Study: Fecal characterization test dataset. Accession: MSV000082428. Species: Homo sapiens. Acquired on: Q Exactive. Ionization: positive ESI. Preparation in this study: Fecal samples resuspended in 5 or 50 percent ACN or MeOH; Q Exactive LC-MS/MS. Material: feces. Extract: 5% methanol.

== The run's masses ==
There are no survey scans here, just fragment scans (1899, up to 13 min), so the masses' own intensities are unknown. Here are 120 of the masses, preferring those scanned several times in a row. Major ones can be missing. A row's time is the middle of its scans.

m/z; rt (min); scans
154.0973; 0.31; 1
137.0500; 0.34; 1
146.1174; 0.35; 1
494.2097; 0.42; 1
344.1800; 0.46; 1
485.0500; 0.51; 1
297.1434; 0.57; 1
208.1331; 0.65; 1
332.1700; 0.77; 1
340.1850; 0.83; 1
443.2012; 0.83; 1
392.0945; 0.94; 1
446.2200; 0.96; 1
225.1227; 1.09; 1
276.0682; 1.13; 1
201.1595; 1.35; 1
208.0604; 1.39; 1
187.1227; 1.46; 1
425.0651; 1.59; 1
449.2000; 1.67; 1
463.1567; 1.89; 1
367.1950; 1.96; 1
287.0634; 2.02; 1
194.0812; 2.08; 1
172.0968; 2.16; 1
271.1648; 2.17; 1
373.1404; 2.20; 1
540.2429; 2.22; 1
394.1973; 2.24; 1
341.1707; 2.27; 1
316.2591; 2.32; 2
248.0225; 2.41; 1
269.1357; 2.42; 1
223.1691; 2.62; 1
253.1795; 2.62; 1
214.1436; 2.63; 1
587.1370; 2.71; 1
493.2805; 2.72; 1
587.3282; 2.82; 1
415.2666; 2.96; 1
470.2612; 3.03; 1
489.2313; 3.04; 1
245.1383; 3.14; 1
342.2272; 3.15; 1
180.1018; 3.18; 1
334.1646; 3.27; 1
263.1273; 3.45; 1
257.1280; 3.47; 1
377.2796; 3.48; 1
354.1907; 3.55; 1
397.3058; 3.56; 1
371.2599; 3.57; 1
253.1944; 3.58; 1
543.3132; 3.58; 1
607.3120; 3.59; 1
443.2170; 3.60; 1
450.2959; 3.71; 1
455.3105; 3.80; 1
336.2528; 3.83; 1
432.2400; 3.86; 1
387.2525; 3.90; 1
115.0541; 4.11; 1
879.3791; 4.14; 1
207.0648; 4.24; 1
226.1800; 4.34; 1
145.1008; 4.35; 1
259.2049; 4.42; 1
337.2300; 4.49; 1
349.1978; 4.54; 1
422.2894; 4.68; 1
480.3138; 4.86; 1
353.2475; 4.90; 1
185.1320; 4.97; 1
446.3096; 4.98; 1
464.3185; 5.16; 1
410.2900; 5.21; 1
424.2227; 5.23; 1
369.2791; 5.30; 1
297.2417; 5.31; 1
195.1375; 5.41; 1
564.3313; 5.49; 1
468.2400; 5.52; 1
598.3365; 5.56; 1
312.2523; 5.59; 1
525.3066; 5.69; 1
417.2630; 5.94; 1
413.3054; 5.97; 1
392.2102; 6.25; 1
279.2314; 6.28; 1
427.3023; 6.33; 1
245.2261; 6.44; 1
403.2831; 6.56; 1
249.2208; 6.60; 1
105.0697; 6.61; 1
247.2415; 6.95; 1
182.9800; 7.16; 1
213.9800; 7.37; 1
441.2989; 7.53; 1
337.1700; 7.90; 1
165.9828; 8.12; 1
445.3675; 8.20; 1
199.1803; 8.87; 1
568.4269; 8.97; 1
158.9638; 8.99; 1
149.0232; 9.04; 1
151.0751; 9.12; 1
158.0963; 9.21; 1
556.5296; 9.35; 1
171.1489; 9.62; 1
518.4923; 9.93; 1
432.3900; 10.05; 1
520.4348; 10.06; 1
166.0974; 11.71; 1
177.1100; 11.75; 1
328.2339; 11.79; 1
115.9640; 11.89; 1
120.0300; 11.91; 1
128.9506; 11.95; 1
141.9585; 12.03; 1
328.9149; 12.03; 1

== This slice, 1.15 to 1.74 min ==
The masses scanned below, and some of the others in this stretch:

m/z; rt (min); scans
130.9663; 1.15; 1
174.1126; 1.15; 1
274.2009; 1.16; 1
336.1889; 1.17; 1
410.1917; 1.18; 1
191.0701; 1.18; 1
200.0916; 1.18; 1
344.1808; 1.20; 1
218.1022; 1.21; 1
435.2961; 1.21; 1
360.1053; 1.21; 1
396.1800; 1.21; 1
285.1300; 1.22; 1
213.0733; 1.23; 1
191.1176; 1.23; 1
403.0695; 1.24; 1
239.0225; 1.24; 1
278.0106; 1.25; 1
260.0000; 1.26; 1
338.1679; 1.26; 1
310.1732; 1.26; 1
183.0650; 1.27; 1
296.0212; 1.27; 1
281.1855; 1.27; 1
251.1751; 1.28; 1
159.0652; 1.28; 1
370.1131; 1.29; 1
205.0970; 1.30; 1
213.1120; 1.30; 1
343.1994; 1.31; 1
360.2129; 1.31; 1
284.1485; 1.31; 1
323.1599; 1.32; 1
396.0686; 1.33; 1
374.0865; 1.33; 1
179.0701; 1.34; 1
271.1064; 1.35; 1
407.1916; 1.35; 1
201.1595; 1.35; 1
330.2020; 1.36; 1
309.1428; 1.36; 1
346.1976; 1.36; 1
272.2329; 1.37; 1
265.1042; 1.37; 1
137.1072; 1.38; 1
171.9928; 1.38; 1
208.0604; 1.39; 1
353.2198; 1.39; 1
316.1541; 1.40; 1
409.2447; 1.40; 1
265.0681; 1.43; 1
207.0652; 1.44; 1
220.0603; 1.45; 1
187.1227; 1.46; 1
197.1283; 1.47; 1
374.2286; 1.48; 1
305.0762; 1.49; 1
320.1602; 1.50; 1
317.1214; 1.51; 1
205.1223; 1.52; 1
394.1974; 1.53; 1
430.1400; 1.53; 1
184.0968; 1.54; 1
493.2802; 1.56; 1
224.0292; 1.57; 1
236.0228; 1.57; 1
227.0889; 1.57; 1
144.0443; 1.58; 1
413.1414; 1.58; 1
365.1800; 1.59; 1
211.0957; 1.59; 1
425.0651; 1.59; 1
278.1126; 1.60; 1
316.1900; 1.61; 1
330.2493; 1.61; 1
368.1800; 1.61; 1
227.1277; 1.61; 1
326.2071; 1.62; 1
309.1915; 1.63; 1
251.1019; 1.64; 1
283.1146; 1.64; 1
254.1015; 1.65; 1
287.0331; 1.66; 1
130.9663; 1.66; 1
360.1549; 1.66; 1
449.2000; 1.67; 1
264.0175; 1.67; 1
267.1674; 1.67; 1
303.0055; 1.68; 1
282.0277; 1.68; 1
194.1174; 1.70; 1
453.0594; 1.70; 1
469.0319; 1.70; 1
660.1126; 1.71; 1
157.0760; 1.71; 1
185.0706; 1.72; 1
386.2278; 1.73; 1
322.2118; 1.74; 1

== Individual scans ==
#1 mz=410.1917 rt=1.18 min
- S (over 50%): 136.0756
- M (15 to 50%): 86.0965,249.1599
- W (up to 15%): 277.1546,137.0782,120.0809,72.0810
Ion C19H28N3O7+, likely [M+H]+ of C19H27N3O7; structure open. Confidence 0.97. Class: Polypeptides.
Possible structures for C19H27N3O7 [M+H]+ (probability): Leu-Tyr-Asp, CC(C)CC(N)C(=O)NC(Cc1ccc(O)cc1)C(=O)NC(CC(=O)O)C(=O)O: 0.13; Tyr-Leu-Asp, CC(C)CC(NC(=O)C(N)Cc1ccc(O)cc1)C(=O)NC(CC(=O)O)C(=O)O: 0.04; none of these: 0.83
Peak assignments: 72.0810 C4H10N+; 86.0965 C5H12N+; 120.0809 C8H10N+; 136.0756 C8H10NO+; 249.1599 C14H21N2O2+; 277.1546 C15H21N2O3+

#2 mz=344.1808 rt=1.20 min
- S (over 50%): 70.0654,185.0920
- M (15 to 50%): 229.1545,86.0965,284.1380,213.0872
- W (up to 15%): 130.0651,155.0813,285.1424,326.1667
[M+H]+ of C15H25N3O6; a weak lead is Asp-Pro-Ile, CCC(C)C(NC(=O)C1CCCN1C(=O)C(N)CC(=O)O)C(=O)O or something close to it. Confidence 0.52.
Possible structures for C15H25N3O6 [M+H]+ (probability): Asp-Pro-Ile, CCC(C)C(NC(=O)C1CCCN1C(=O)C(N)CC(=O)O)C(=O)O: 0.24; Asp-Pro-Leu, CC(C)CC(NC(=O)C1CCCN1C(=O)C(N)CC(=O)O)C(=O)O: 0.16; none of these: 0.60
Peak assignments: 70.0654 C4H8N+; 86.0965 C5H12N+; 130.0651 C9H8N+; 155.0813 C7H11N2O2+; 185.0920 C8H13N2O3+; 213.0872 C9H13N2O4+; 229.1545 C11H21N2O3+

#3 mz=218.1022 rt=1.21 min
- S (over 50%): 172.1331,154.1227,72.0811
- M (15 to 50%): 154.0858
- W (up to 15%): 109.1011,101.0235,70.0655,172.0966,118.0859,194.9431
Ion formula C9H16NO5+; adduct and structure open.

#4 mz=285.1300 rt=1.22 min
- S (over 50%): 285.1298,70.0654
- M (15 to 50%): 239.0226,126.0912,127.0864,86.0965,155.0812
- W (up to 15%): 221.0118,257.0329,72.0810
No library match. No confident formula. Fragments with one fitting formula: 155.0812 C7H11N2O2+, 127.0864 C6H11N2O+, 72.0810 C4H10N+, 70.0654 C4H8N+.

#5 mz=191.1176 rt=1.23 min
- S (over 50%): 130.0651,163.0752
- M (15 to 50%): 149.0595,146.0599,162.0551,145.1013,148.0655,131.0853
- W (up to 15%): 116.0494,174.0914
Ion formula C11H15N2O+; adduct and structure open.

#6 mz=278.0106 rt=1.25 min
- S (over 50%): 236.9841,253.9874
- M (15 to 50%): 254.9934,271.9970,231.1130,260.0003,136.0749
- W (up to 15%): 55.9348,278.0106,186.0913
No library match. No confident formula. Mass differences fit H2O to 260.0003.

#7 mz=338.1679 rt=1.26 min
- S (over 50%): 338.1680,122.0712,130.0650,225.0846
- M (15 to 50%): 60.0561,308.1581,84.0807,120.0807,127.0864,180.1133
Ion C14H25N3NaO5+, likely [M+Na]+ of C14H25N3O5; structure open. Confidence 0.86.
Peak assignments: 84.0807 C5H10N+; 120.0807 C8H10N+; 122.0712 C6H8N3+; 127.0864 C6H11N2O+; 130.0650 C9H8N+; 180.1133 C9H14N3O+; 225.0846 C8H14N2NaO4+; 308.1581 C13H23N3NaO4+ (loss of CH2O); 338.1680 C14H25N3NaO5+ precursor

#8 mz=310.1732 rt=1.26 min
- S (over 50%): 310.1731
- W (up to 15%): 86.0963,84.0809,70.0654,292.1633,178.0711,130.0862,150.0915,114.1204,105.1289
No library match. Tentative formulas, best first: C13H25N3NaO4+ 0.32. Mass differences fit H2O to 292.1633. Fragments with one fitting formula: 130.0862 C6H12NO2+, 86.0963 C5H12N+, 84.0809 C5H10N+, 70.0654 C4H8N+.

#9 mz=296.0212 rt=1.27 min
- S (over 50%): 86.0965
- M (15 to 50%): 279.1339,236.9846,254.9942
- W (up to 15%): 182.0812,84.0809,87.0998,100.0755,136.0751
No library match. No confident formula. Fragments with one fitting formula: 86.0965 C5H12N+, 84.0809 C5H10N+.

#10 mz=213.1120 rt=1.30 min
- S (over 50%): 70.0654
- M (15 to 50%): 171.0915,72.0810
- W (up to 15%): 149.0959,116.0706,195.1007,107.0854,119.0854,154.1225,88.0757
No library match. No confident formula. Mass differences fit CH2O2 + H2O to 149.0959. Fragments with one fitting formula: 171.0915 C11H11N2+, 149.0959 C10H13O+, 119.0854 C9H11+, 107.0854 C8H11+, 88.0757 C4H10NO+, 72.0810 C4H10N+, 70.0654 C4H8N+.

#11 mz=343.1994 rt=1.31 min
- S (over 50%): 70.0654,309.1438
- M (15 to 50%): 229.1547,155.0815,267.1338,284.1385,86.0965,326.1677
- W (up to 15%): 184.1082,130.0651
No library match. No confident formula. Fragments with one fitting formula: 155.0815 C7H11N2O2+, 130.0651 C9H8N+, 86.0965 C5H12N+, 70.0654 C4H8N+.

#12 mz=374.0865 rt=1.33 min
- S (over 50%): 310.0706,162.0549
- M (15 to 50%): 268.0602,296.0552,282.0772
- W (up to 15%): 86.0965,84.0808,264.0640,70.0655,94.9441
Tentative composition C18H16NO8+. Confidence 0.89.
Peak assignments: 70.0655 C4H8N+; 162.0549 C9H8NO2+; 268.0602 C15H10NO4+; 296.0552 C16H10NO5+ (loss of C2H6O3); 310.0706 C17H12NO5+ (loss of CH2O2 + H2O)

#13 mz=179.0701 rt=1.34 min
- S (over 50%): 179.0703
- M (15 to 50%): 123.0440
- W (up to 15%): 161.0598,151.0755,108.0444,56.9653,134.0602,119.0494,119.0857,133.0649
Ion C10H11O3+, likely [M+H]+ of C10H10O3; structure open. Confidence 0.88.
Possible structures for C10H10O3 [M+H]+ (probability): 5,6-dihydroxy-2-methyl-2,3-dihydroinden-1-one, CC1Cc2cc(O)c(O)cc2C1=O: 0.14; 3-(3,4-dihydroxyphenyl)-2-methylprop-2-enal, CC(C=O)=Cc1ccc(O)c(O)c1: 0.04; 6,7-dihydroxy-3,4-dihydro-2H-naphthalen-1-one, O=C1CCCc2cc(O)c(O)cc21: 0.03; none of these: 0.79
Peak assignments: 119.0494 C8H7O+ (loss of C2H4O2); 123.0440 C7H7O2+ (loss of C3H4O); 133.0649 C9H9O+ (loss of CH2O2); 151.0755 C9H11O2+ (loss of CO); 161.0598 C10H9O2+ (loss of H2O); 179.0703 C10H11O3+ precursor

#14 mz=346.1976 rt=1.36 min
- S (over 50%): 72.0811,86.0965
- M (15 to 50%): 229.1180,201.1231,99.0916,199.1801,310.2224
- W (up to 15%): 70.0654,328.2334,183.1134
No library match. No confident formula. Mass differences fit HCl to 310.2224. Fragments with one fitting formula: 99.0916 C5H11N2+, 86.0965 C5H12N+, 72.0811 C4H10N+, 70.0654 C4H8N+.

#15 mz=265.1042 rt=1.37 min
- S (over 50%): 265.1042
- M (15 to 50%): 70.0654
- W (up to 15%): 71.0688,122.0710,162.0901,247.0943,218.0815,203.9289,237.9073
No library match. No confident formula. Fragments with one fitting formula: 122.0710 C6H8N3+, 70.0654 C4H8N+.

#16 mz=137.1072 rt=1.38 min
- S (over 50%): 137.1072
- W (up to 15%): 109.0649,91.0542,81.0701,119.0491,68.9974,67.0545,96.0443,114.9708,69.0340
Ion C8H13N2+, likely [M+H]+ of C8H12N2; structure open.

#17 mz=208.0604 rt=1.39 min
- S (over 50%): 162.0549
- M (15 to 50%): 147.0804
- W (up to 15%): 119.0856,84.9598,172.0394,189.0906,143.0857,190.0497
Ion C10H10NO4+, likely [M+H]+ of C10H9NO4; structure open. Confidence 0.87.
Peak assignments: 162.0549 C9H8NO2+ (loss of CH2O2); 172.0394 C10H6NO2+ (loss of 2 H2O); 190.0497 C10H8NO3+ (loss of H2O)

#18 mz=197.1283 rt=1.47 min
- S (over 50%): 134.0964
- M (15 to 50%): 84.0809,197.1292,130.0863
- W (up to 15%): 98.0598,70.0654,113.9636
Likely alpha-Amino-1H-pyrrole-1-hexanoic acid, NC(CCCCn1cccc1)C(=O)O (C10H16N2O2, [M+H]+). Confidence 0.70. Class: Carboxylic acids and derivatives.
Possible structures for C10H16N2O2 [M+H]+ (probability): alpha-Amino-1H-pyrrole-1-hexanoic acid, NC(CCCCn1cccc1)C(=O)O: 0.70; none of these: 0.30
Peak assignments: 70.0654 C4H8N+; 84.0809 C5H10N+; 98.0598 C5H8NO+ (loss of C5H9NO); 130.0863 C6H12NO2+ from *CCCCC(N)C(=O)O; 134.0964 C9H12N+ (loss of CH5NO2); 197.1292 C10H17N2O2+ precursor

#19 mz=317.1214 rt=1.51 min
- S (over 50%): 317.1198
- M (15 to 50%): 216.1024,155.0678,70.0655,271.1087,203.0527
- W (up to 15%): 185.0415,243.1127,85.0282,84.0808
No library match. No confident formula. Mass differences fit C6H10O5 to 155.0678. Fragments with one fitting formula: 85.0282 C4H5O2+, 84.0808 C5H10N+, 70.0655 C4H8N+.

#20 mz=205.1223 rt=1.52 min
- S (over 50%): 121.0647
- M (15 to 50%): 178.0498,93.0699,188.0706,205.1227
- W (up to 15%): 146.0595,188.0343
Tentative composition C13H17O2+. This spectrum alone may not be enough to confirm it. Confidence 0.72.
Peak assignments: 93.0699 C7H9+; 121.0647 C8H9O+ (loss of C5H8O); 205.1227 C13H17O2+ precursor

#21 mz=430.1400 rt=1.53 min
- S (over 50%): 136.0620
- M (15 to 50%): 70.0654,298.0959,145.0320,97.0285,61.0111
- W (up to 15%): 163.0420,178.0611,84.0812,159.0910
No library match. No confident formula. Fragments with one fitting formula: 136.0620 C5H6N5+, 97.0285 C5H5O2+, 84.0812 C5H10N+, 70.0654 C4H8N+.

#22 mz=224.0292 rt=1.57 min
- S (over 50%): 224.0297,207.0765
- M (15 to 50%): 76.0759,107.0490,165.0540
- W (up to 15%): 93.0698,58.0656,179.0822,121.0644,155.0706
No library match. No confident formula.

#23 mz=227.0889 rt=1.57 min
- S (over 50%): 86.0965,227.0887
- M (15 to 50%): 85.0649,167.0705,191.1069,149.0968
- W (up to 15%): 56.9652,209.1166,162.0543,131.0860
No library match. No confident formula. Fragments with one fitting formula: 85.0649 C5H9O+.

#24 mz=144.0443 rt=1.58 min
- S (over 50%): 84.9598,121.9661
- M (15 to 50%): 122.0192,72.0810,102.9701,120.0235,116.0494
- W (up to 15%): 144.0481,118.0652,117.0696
Ion formula C9H6NO+; adduct and structure open. Another ion of the same compound would help confirm this. Much of the strong signal is not assigned to this ion.

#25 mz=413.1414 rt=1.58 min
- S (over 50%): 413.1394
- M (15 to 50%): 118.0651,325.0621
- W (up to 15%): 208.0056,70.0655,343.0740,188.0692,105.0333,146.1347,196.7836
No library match. No confident formula. Fragments with one fitting formula: 118.0651 C8H8N+, 70.0655 C4H8N+.

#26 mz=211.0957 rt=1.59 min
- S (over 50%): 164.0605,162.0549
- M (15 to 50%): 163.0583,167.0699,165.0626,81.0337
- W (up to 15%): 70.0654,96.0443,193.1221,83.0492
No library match. No confident formula. Fragments with one fitting formula: 83.0492 C5H7O+, 81.0337 C5H5O+, 70.0654 C4H8N+.

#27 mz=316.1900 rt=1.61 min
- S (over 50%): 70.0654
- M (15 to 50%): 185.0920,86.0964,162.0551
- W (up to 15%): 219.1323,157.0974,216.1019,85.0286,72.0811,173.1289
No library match. Tentative formulas, best first: C19H26NO3+ 0.77. Top candidate: [M+H]+ of C19H25NO3. If C19H26NO3+: assigned product ions: 216.1019 C13H14NO2+, 162.0551 C9H8NO2+, 86.0964 C5H12N+, 85.0286 C4H5O2+, 72.0811 C4H10N+, 70.0654 C4H8N+.

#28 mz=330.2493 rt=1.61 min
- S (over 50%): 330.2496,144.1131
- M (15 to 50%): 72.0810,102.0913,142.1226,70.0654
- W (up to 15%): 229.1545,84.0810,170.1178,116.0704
Tentative composition C15H32N5O3+. Confidence 0.75.
Peak assignments: 70.0654 C4H8N+; 72.0810 C4H10N+; 84.0810 C5H10N+; 102.0913 C5H12NO+; 116.0704 C5H10NO2+; 142.1226 C8H16NO+; 144.1131 C6H14N3O+; 170.1178 C9H16NO2+; 229.1545 C11H21N2O3+; 330.2496 C15H32N5O3+ precursor

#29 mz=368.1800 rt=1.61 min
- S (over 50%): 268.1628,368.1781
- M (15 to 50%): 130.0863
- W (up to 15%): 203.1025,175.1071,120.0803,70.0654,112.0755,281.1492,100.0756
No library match. No confident formula. Fragments with one fitting formula: 130.0863 C6H12NO2+, 120.0803 C8H10N+, 112.0755 C6H10NO+, 100.0756 C5H10NO+, 70.0654 C4H8N+.

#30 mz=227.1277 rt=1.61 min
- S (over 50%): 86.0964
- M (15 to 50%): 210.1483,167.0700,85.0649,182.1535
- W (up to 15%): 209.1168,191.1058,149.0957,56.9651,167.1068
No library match. No confident formula. Mass differences fit H2O to 209.1168. Fragments with one fitting formula: 167.1068 C10H15O2+, 149.0957 C10H13O+, 86.0964 C5H12N+, 85.0649 C5H9O+.

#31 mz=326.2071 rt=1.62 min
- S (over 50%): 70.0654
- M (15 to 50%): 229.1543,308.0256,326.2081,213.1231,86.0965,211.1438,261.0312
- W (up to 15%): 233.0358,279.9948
[M+H]+ of C16H27N3O4; a weak lead is Ile-Pro-Pro, CCC(C)C(N)C(=O)N1CCCC1C(=O)N1CCCC1C(=O)O or something close to it. Confidence 0.51. Class: Polypeptides.
Possible structures for C16H27N3O4 [M+H]+ (probability): Ile-Pro-Pro, CCC(C)C(N)C(=O)N1CCCC1C(=O)N1CCCC1C(=O)O: 0.27; Leu-Pro-Pro, CC(C)CC(N)C(=O)N1CCCC1C(=O)N1CCCC1C(=O)O: 0.21; none of these: 0.52
Peak assignments: 70.0654 C4H8N+; 86.0965 C5H12N+; 211.1438 C11H19N2O2+; 213.1231 C10H17N2O3+; 229.1543 C11H21N2O3+ (loss of C5H7NO); 326.2081 C16H28N3O4+ precursor

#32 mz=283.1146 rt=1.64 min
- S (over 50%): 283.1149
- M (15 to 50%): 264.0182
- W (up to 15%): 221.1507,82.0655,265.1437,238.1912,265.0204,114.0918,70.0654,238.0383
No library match. No confident formula. Fragments with one fitting formula: 82.0655 C5H8N+, 70.0654 C4H8N+.

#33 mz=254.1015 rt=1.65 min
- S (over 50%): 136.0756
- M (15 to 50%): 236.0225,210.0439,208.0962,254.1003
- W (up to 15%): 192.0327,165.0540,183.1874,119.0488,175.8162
[M+H]+ of C12H15NO5; probably N-Lactoyl-tyrosine (N-Lac-Tyr), CC(O)C(=O)NC(Cc1ccc(O)cc1)C(=O)O or a near isomer. Confidence 0.73. Class: Carboxylic acids and derivatives.
Possible structures for C12H15NO5 [M+H]+ (probability): N-Lactoyl-tyrosine (N-Lac-Tyr), CC(O)C(=O)NC(Cc1ccc(O)cc1)C(=O)O: 0.36; 3-hydroxypropionyl tyrosine, O=C(CCO)NC(Cc1ccc(O)cc1)C(=O)O: 0.05; none of these: 0.59
Peak assignments: 119.0488 C8H7O+; 136.0756 C8H10NO+; 165.0540 C9H9O3+ (loss of C3H7NO2); 208.0962 C11H14NO3+ (loss of CH2O2); 254.1003 C12H16NO5+ precursor

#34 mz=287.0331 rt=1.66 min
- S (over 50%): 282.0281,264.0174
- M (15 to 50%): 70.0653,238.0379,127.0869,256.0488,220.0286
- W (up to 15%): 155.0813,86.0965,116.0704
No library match. No confident formula. Fragments with one fitting formula: 86.0965 C5H12N+, 70.0653 C4H8N+.

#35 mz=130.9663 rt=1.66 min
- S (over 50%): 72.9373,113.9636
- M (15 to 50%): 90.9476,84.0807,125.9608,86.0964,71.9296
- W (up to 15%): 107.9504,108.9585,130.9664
Reads as inorganic or metal-containing ion. Confidence 0.80.

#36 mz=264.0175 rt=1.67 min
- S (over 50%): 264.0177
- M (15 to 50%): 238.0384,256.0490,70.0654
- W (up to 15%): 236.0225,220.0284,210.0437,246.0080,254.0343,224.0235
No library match. No confident formula. Mass differences fit H2O to 246.0080, CO to 236.0225, CO2 to 220.0284. Fragments with one fitting formula: 70.0654 C4H8N+.

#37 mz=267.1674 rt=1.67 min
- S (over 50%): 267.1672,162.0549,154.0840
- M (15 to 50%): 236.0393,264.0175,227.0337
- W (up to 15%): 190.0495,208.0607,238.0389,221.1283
Ion formula C12H24N2NaO3+; adduct and structure open. A better scan would help confirm this. Much of the strong signal is not assigned to this ion.

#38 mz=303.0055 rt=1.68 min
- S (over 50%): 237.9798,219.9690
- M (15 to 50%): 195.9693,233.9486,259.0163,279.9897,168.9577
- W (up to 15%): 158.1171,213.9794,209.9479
Reads as inorganic or metal-containing ion. Confidence 0.80.

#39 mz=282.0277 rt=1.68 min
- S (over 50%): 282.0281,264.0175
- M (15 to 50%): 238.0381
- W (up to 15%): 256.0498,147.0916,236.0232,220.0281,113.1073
Reads as metal adduct ion. Confidence 0.64.

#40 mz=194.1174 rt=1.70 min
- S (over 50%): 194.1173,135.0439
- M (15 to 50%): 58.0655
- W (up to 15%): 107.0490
[M]+ of C11H16NO2; a weak lead is (4-carboxyphenyl)methyl-trimethylazanium, C[N+](C)(C)Cc1ccc(C(=O)O)cc1 or something close to it. Confidence 0.52.
Possible structures for C11H16NO2 [M]+ (probability): (4-carboxyphenyl)methyl-trimethylazanium, C[N+](C)(C)Cc1ccc(C(=O)O)cc1: 0.35; (3-carboxyphenyl)methyl-trimethylazanium, C[N+](C)(C)Cc1cccc(C(=O)O)c1: 0.06; none of these: 0.59
Peak assignments: 58.0655 C3H8N+; 107.0490 C7H7O+ (loss of C4H9NO); 135.0439 C8H7O2+ (loss of C3H9N); 194.1173 C11H16NO2+ precursor

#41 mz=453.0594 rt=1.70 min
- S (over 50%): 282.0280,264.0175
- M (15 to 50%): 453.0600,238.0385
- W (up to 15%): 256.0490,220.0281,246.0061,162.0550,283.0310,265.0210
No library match. Tentative formulas, best first: C18H17N2O10S+ 0.63. Top candidate: [M+H]+ of C18H16N2O10S. If C18H17N2O10S+: peaks explained: 282.0280 C8H12NO8S+, 264.0175 C8H10NO7S+, 246.0061 C8H8NO6S+, 220.0281 C7H10NO5S+, 162.0550 C9H8NO2+.

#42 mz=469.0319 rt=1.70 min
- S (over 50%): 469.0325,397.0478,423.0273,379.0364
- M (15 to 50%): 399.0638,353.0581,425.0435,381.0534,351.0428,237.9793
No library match. No confident formula. Mass differences fit CO2 to 425.0435, CH2O2 to 423.0273.

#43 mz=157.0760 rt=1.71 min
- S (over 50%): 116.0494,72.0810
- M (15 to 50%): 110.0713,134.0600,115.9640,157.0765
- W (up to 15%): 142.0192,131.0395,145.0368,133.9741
Tentative composition C10H9N2+. Another ion of the same compound would help confirm this. Much of the strong signal is not assigned to this ion.

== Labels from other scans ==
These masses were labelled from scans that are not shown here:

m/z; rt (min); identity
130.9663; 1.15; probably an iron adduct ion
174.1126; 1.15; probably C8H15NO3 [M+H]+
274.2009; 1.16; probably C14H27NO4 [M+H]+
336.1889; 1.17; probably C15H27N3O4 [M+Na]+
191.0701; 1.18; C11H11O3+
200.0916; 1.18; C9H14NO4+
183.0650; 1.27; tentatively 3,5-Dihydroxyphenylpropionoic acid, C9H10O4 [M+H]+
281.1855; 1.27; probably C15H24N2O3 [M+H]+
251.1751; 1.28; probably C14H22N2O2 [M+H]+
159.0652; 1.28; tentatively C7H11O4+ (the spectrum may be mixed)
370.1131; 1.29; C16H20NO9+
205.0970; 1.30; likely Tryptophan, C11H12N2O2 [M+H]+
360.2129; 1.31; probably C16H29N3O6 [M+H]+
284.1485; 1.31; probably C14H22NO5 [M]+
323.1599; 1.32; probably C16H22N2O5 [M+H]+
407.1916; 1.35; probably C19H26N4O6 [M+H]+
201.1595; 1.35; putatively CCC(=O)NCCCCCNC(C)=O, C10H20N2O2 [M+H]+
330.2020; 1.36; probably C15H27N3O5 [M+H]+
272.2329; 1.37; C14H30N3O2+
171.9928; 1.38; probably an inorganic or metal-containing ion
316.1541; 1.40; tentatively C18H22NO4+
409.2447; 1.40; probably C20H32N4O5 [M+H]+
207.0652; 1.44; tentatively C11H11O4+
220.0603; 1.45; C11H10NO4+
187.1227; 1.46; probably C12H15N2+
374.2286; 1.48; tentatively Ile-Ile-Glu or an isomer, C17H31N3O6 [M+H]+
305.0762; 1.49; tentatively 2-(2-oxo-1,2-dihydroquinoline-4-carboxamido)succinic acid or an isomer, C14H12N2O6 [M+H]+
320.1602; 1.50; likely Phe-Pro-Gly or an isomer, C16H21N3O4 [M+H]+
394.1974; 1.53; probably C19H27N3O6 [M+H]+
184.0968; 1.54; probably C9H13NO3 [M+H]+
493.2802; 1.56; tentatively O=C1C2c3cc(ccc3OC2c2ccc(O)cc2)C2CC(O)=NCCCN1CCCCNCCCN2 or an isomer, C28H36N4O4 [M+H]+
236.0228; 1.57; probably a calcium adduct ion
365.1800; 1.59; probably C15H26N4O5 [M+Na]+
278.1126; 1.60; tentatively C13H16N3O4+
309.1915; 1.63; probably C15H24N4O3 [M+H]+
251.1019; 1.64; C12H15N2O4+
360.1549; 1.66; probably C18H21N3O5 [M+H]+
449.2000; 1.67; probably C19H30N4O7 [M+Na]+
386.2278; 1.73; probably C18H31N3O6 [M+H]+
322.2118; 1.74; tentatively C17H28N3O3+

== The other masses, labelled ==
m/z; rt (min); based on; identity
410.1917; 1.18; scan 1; probably C19H27N3O7 [M+H]+
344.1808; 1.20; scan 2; tentatively Asp-Pro-Ile or an isomer, C15H25N3O6 [M+H]+
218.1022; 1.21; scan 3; probably C9H16NO5+
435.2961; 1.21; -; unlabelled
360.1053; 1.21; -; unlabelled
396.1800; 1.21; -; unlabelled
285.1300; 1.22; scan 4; unlabelled
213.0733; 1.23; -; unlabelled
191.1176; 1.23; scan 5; probably C11H15N2O+
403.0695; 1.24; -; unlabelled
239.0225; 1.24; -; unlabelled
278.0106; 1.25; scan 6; unlabelled
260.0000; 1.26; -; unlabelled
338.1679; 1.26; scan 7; probably C14H25N3O5 [M+Na]+
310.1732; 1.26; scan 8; unlabelled
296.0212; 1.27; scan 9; unlabelled
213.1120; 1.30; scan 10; unlabelled
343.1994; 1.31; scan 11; unlabelled
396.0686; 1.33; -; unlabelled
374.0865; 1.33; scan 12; tentatively C18H16NO8+
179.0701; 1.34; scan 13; probably C10H10O3 [M+H]+
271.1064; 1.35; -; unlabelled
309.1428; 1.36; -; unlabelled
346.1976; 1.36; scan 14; unlabelled
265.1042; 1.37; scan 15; unlabelled
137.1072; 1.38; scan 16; probably C8H12N2 [M+H]+
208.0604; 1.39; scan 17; probably C10H9NO4 [M+H]+
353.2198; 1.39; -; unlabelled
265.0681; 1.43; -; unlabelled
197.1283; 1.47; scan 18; likely alpha-Amino-1H-pyrrole-1-hexanoic acid, C10H16N2O2 [M+H]+
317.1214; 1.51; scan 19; unlabelled
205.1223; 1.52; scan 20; tentatively C13H17O2+
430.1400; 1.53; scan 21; unlabelled
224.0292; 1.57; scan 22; unlabelled
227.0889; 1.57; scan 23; unlabelled
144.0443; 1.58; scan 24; probably C9H6NO+ (the spectrum may be mixed)
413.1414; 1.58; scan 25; unlabelled
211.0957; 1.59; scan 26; unlabelled
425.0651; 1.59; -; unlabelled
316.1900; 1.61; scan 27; unlabelled
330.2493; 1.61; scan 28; tentatively C15H32N5O3+
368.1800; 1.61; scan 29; unlabelled
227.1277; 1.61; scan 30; unlabelled
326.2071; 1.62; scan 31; tentatively Ile-Pro-Pro or an isomer, C16H27N3O4 [M+H]+
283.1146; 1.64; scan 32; unlabelled
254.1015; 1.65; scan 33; likely N-Lactoyl-tyrosine (N-Lac-Tyr) or an isomer, C12H15NO5 [M+H]+
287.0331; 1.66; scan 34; unlabelled
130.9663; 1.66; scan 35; probably an inorganic or metal-containing ion
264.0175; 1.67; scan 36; unlabelled
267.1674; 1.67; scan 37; probably C12H24N2NaO3+ (the spectrum may be mixed)
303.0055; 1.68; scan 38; probably an inorganic or metal-containing ion
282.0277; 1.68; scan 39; probably a metal adduct ion
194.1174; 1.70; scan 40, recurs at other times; tentatively (4-carboxyphenyl)methyl-trimethylazanium or an isomer, C11H16NO2 [M]+, usually a lab contaminant (perhaps background, or a peak's tail)
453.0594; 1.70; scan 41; unlabelled
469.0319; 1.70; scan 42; unlabelled
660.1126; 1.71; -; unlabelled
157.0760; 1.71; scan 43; tentatively C10H9N2+ (the spectrum may be mixed)
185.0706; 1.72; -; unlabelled